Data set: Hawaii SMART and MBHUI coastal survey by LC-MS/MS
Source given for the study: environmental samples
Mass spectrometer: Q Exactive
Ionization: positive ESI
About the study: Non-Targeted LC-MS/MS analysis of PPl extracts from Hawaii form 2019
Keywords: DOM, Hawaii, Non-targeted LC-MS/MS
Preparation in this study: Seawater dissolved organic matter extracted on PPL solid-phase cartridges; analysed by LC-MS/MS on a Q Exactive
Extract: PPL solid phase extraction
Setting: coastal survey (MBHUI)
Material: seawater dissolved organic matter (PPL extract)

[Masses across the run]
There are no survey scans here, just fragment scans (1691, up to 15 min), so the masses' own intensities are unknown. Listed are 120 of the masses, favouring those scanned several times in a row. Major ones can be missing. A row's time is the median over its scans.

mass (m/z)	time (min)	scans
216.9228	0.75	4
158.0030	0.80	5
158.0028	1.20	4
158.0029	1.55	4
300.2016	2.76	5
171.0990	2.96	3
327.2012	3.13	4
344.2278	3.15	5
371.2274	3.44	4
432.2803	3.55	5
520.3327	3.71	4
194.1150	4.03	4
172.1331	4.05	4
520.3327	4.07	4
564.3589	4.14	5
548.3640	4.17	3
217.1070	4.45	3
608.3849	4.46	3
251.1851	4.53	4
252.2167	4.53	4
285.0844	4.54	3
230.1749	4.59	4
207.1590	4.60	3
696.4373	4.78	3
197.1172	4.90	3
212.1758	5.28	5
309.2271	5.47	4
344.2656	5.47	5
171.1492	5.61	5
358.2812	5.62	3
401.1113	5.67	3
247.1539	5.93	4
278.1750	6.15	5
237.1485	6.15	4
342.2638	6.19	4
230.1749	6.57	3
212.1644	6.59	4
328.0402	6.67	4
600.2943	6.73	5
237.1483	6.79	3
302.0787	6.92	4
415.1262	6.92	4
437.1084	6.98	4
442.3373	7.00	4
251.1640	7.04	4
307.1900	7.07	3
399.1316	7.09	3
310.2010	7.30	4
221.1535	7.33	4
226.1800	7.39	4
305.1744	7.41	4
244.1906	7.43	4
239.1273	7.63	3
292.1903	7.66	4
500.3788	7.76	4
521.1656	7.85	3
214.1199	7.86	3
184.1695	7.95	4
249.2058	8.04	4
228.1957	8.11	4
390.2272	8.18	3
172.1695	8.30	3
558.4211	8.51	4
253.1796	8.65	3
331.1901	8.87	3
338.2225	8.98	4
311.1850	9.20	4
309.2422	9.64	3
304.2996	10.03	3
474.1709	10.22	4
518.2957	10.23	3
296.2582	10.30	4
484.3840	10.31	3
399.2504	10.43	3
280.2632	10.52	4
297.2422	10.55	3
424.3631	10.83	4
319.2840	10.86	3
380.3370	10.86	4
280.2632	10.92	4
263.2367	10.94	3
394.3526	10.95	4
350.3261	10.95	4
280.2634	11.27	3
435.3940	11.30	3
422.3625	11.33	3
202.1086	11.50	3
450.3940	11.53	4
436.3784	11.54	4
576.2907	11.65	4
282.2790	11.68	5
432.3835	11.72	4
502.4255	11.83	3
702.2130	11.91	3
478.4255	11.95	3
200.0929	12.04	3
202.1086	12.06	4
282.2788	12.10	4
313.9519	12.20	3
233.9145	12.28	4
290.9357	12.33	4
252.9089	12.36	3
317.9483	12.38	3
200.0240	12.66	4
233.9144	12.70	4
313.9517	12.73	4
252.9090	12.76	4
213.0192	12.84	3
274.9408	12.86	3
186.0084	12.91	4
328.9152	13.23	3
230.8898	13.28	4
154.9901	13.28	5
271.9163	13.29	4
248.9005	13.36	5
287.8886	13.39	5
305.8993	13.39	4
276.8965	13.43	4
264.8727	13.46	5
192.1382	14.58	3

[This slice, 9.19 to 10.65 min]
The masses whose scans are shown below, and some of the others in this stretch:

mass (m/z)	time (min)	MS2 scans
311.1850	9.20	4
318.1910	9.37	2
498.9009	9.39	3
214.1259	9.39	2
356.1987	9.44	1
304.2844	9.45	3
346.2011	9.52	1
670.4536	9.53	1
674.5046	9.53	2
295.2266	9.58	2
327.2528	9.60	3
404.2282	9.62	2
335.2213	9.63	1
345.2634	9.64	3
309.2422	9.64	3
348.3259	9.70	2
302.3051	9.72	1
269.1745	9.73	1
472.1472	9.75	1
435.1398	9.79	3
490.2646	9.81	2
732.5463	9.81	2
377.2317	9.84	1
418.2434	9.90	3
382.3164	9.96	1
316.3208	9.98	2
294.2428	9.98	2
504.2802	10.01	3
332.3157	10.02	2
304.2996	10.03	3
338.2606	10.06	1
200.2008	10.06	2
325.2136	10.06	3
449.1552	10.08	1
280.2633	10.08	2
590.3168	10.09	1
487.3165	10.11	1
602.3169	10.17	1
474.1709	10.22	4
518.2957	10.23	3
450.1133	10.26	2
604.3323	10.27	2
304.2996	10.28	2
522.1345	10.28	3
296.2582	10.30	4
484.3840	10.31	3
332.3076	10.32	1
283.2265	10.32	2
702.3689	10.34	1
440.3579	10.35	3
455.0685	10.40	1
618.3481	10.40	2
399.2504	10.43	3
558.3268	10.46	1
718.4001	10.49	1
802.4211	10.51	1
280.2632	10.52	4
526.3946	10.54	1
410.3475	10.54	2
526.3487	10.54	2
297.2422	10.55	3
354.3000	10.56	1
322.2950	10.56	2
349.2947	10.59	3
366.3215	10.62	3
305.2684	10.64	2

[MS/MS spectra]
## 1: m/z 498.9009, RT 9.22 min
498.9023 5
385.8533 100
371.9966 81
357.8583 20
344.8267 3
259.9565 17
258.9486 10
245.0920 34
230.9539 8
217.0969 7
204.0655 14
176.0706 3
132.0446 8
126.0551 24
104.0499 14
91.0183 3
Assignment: By mass alone: 126.0551 C6H8NO2+, 104.0499 C7H6N+.

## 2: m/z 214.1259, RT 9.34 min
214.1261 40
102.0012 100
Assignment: Best structure, with high confidence: Octhilinone, CCCCCCCCn1sccc1=O (C11H19NOS, [M+H]+). Estimated probability 0.93.
Fragment ions:
  102.0012: C3H4NOS+ (loss of C8H16)
  214.1261: C11H20NOS+ precursor
Structure candidates for C11H19NOS [M+H]+, most likely first:
  0.93 Octhilinone, CCCCCCCCn1sccc1=O
  0.03 2-octoxy-1,3-thiazole, CCCCCCCCOc1nccs1
  0.04 not listed

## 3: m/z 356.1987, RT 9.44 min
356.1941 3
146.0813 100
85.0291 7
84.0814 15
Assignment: Ranked ion formulas (unconfirmed): C18H31NO4P+, score 0.10. By mass alone: 146.0813 C6H12NO3+, 85.0291 C4H5O2+, 84.0814 C5H10N+.

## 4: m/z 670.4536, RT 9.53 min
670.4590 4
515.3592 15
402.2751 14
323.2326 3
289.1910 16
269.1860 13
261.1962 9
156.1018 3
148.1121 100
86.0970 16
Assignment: Ion C37H60N5O6+, likely [M+H]+ of C37H59N5O6; structure open. Estimated probability 0.74.
Fragment ions:
  86.0970: C5H12N+
  148.1121: C10H14N+
  261.1962: C16H25N2O+
  269.1860: C14H25N2O3+
  289.1910: C17H25N2O2+
  402.2751: C23H36N3O3+
  515.3592: C29H47N4O4+ (loss of C8H13NO2)
  670.4590: C37H60N5O6+ precursor

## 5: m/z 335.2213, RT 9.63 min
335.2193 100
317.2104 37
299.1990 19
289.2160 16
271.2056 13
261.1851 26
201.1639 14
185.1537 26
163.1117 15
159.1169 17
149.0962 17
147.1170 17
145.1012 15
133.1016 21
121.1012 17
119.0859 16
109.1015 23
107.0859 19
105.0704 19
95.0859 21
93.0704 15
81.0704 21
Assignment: Losses from the precursor: CH2O2 to 289.2160, CH2O2 + H2O to 271.2056. By mass alone: 159.1169 C12H15+, 149.0962 C10H13O+, 147.1170 C11H15+, 145.1012 C11H13+, 133.1016 C10H13+, 121.1012 C9H13+, 119.0859 C9H11+, 109.1015 C8H13+, 107.0859 C8H11+, 105.0704 C8H9+, 95.0859 C7H11+, 93.0704 C7H9+, 81.0704 C6H9+.

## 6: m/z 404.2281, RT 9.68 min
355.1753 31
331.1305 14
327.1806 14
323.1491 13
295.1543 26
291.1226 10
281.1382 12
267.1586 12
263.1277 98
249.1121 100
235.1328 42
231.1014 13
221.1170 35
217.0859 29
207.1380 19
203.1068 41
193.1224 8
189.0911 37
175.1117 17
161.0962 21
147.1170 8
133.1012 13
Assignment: Ion C19H34NO8+, likely [M+NH4]+ of C19H30O8; structure open. Estimated probability 0.92.
Fragment ions:
  133.1012: C10H13+
  147.1170: C11H15+
  161.0962: C11H13O+
  175.1117: C12H15O+
  189.0911: C12H13O2+
  193.1224: C12H17O2+
  203.1068: C13H15O2+
  207.1380: C13H19O2+ (loss of C6H15NO6)
  217.0859: C13H13O3+
  221.1170: C13H17O3+
  291.1226: C16H19O5+
  295.1543: C16H23O5+
  323.1491: C17H23O6+
  327.1806: C17H27O6+ (loss of C2H7NO2)
  355.1753: C18H27O7+

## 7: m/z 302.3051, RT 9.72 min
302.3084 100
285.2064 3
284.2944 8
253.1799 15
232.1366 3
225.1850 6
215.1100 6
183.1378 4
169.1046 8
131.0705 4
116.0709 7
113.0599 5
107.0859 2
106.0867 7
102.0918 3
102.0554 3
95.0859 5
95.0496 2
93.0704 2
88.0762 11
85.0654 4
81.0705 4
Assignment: By mass alone: 106.0867 C4H12NO2+, 102.0918 C5H12NO+, 102.0554 C4H8NO2+, 95.0859 C7H11+, 95.0496 C6H7O+, 93.0704 C7H9+, 88.0762 C4H10NO+, 85.0654 C5H9O+, 81.0705 C6H9+.

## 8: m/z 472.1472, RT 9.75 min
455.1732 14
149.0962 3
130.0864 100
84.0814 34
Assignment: By mass alone: 130.0864 C6H12NO2+, 84.0814 C5H10N+. Possible markers: 84.0814 (lysine or pipecolate immonium).

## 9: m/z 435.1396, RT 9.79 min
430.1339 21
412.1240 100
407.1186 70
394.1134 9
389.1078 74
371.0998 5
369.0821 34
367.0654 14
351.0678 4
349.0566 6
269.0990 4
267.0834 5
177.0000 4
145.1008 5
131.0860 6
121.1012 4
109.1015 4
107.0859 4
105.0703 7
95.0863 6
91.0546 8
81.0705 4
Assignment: By mass alone: 131.0860 C10H11+, 105.0703 C8H9+, 95.0863 C7H11+, 91.0546 C7H7+.

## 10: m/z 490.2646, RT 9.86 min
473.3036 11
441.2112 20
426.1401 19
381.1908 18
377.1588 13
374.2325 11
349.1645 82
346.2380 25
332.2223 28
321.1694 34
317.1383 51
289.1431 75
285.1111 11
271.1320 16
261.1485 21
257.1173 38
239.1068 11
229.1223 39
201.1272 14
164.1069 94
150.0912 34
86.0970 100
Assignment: By mass alone: 86.0970 C5H12N+. Possible markers: 86.0970 (leucine or isoleucine immonium).

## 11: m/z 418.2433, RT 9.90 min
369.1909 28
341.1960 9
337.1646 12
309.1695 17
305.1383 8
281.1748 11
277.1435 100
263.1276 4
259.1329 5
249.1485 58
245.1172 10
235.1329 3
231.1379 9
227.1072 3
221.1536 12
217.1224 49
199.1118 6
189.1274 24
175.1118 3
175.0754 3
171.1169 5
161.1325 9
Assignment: Ion C20H36NO8+, likely [M+NH4]+ of C20H32O8; structure open. Much of the strong signal is not assigned to this ion.

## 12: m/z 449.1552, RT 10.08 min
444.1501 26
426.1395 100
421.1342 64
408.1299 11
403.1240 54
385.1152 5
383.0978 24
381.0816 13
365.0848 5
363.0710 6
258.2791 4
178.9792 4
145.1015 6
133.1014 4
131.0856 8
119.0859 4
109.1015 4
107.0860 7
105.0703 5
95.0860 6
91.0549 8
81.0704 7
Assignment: By mass alone: 145.1015 C11H13+, 131.0856 C10H11+, 107.0860 C8H11+, 105.0703 C8H9+, 95.0860 C7H11+, 91.0549 C7H7+, 81.0704 C6H9+.

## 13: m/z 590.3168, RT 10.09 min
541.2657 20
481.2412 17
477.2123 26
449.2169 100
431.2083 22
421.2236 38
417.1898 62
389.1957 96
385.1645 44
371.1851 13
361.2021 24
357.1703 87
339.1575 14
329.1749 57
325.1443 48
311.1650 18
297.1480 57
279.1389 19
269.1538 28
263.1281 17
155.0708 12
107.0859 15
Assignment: By mass alone: 155.0708 C8H11O3+, 107.0859 C8H11+.

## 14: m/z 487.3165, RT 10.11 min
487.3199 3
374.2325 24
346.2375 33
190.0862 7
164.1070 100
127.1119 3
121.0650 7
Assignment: Tentative composition C28H43N2O5+. Estimated probability 0.61.
Fragment ions:
  121.0650: C8H9O+
  164.1070: C10H14NO+
  190.0862: C11H12NO2+
  346.2375: C21H32NO3+ (loss of C7H11NO2)
  374.2325: C22H32NO4+ (loss of C6H11NO)
  487.3199: C28H43N2O5+ precursor

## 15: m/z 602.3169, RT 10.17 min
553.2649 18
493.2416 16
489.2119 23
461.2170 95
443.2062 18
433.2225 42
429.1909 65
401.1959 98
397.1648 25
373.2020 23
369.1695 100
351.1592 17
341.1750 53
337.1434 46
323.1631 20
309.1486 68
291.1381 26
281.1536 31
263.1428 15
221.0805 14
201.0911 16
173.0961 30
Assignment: No confident match or formula.

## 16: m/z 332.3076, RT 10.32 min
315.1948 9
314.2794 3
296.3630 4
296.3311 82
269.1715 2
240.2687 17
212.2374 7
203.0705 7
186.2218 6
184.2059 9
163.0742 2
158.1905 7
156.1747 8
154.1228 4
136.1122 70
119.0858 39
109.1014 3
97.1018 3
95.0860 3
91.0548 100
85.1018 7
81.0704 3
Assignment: Losses from the precursor: HCl to 296.3311. By mass alone: 158.1905 C10H24N+, 156.1747 C10H22N+, 136.1122 C9H14N+, 119.0858 C9H11+, 91.0548 C7H7+, 85.1018 C6H13+. Possible markers: 91.0548 (benzyl or tropylium).

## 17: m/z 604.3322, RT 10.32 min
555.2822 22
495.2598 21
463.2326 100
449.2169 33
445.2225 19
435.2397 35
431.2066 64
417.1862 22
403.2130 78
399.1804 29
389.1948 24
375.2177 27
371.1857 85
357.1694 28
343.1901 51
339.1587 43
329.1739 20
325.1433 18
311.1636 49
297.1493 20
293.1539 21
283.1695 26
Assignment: Unassigned.

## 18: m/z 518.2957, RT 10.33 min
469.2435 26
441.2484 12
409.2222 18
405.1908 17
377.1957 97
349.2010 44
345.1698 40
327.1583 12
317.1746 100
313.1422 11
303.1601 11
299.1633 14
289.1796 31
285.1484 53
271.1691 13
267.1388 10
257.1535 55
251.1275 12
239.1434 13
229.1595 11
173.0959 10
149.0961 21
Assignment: Unassigned.

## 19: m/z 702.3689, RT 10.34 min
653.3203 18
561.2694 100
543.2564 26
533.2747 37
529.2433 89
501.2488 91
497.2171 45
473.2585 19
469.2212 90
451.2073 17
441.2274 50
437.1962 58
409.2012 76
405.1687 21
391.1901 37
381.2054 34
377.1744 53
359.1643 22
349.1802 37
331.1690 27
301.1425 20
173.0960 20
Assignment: Unassigned.

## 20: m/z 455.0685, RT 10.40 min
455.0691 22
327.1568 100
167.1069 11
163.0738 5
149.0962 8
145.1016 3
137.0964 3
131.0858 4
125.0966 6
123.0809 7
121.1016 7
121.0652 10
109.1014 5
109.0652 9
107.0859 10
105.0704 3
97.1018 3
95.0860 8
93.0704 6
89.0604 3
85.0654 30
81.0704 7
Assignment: By mass alone: 125.0966 C8H13O+, 123.0809 C8H11O+, 121.1016 C9H13+, 121.0652 C8H9O+, 109.0652 C7H9O+, 107.0859 C8H11+, 95.0860 C7H11+, 93.0704 C7H9+, 85.0654 C5H9O+, 81.0704 C6H9+.

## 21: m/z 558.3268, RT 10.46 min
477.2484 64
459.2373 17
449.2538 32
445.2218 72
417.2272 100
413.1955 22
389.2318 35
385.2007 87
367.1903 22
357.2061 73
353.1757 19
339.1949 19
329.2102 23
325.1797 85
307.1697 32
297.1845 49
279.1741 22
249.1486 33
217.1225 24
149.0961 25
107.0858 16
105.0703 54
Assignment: By mass alone: 107.0858 C8H11+, 105.0703 C8H9+.

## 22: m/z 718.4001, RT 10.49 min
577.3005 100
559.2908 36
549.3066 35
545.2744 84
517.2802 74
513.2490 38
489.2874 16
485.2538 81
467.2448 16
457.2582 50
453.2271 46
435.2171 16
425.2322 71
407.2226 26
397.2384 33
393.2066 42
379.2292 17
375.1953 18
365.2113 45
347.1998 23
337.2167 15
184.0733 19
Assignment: No confident match or formula.

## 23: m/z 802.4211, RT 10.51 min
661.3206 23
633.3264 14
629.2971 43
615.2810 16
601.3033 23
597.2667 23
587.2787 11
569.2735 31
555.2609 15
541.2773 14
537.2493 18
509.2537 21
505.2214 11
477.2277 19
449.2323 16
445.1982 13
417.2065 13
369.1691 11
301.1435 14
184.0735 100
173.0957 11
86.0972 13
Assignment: By mass alone: 86.0972 C5H12N+.

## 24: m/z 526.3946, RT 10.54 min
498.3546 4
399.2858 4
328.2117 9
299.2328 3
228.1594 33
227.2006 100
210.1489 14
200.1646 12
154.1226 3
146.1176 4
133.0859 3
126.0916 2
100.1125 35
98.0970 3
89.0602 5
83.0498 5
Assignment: By mass alone: 100.1125 C6H14N+, 89.0602 C4H9O2+.

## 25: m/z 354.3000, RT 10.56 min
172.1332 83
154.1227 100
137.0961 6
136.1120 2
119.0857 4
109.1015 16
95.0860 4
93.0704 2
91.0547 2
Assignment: [M+H]+ of C21H39NO3; a weak lead is 2-[1-[(dodecanoylamino)methyl]cyclohexyl]acetic acid, CCCCCCCCCCCC(=O)NCC1(CC(=O)O)CCCCC1 or something close to it. Estimated probability 0.50.
Fragment ions:
  95.0860: C7H11+
  109.1015: C8H13+
  119.0857: C9H11+
  137.0961: C9H13O+
  154.1227: C9H16NO+
  172.1332: C9H18NO2+ (loss of C12H22O)

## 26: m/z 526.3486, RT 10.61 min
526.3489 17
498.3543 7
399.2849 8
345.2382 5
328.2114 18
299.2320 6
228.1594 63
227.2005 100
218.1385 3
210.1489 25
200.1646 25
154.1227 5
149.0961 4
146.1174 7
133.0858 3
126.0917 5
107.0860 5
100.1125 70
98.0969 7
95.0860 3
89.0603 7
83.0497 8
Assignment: Ion C27H48N3O7+, likely [M+H]+ of C27H47N3O7; structure open. Estimated probability 0.78. Class: Peptidomimetics.
Fragment ions:
  83.0497: C5H7O+
  98.0969: C6H12N+
  100.1125: C6H14N+
  107.0860: C8H11+
  126.0917: C7H12NO+
  146.1174: C7H16NO2+
  154.1227: C9H16NO+
  200.1646: C11H22NO2+
  210.1489: C12H20NO2+
  227.2005: C14H27O2+
  228.1594: C12H22NO3+
  345.2382: C17H33N2O5+ (loss of C10H15NO2)
  498.3543: C26H48N3O6+ (loss of CO)
  526.3489: C27H48N3O7+ precursor

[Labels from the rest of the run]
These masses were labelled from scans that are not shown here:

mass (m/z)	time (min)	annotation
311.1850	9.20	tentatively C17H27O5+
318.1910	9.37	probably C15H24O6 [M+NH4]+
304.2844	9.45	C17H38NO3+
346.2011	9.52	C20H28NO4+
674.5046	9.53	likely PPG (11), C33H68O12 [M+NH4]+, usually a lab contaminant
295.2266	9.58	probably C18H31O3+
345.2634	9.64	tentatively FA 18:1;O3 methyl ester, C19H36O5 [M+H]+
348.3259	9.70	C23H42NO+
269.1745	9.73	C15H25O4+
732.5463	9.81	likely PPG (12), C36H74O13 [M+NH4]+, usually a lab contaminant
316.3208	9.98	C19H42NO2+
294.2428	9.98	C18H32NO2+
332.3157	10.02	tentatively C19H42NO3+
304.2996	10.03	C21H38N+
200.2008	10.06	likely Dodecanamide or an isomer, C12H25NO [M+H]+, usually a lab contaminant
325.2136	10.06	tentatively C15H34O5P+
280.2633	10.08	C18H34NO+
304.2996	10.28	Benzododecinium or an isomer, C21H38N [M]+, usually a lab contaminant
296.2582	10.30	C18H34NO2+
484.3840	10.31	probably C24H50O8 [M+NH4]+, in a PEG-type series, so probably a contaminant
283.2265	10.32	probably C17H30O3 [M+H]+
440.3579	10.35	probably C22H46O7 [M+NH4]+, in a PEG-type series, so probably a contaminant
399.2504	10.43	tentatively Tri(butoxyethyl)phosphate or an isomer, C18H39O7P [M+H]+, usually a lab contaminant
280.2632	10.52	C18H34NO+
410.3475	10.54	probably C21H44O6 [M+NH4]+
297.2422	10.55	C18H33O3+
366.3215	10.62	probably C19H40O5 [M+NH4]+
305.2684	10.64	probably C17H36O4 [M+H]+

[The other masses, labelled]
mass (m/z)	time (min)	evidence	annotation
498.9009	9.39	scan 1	unknown
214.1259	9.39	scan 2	Octhilinone, C11H19NOS [M+H]+, usually a lab contaminant
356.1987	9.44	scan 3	unknown
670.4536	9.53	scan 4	probably C37H59N5O6 [M+H]+
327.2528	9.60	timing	probably [M+H-H2O]+ of the molecule that gives 345.2634 (tentatively FA 18:1;O3 methyl ester)
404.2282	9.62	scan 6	probably C19H30O8 [M+NH4]+
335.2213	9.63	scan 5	unknown
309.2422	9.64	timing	probably [M+H-2H2O]+ of the molecule that gives 345.2634 (tentatively FA 18:1;O3 methyl ester)
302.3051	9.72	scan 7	unknown
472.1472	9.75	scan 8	unknown
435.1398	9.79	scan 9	unknown
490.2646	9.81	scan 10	unknown
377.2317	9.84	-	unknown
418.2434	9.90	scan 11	probably C20H32O8 [M+NH4]+ (the spectrum may be mixed)
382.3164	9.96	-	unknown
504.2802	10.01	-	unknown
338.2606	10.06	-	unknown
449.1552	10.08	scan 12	unknown
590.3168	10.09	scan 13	unknown
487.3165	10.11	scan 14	tentatively C28H43N2O5+
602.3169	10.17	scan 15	unknown
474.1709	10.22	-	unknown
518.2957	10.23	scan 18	unknown
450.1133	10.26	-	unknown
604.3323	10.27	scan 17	unknown
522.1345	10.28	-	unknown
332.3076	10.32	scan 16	unknown
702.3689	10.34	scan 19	unknown
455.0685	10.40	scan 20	unknown
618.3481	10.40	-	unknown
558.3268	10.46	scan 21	unknown
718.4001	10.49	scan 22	unknown
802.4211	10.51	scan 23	unknown
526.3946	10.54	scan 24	unknown
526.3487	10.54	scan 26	probably C27H47N3O7 [M+H]+
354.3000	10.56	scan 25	tentatively 2-[1-[(dodecanoylamino)methyl]cyclohexyl]acetic acid or an isomer, C21H39NO3 [M+H]+
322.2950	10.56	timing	probably [M+NH4]+ of the molecule that gives 305.2684 (C17H36O4)
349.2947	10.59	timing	probably [M+H]+ of the molecule that gives 366.3215 (C19H40O5)

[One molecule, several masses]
- At 9.64 min, 3 masses probably come from one molecule, tentatively FA 18:1;O3 methyl ester (C19H36O5): 345.2634 [M+H]+, 327.2528 [M+H-H2O]+ and 309.2422 [M+H-2H2O]+.
- At 10.62 min, 2 masses probably come from one molecule, C19H40O5: 366.3215 [M+NH4]+ and 349.2947 [M+H]+.
- At 10.64 min, 2 masses probably come from one molecule, C17H36O4: 305.2684 [M+H]+ and 322.2950 [M+NH4]+.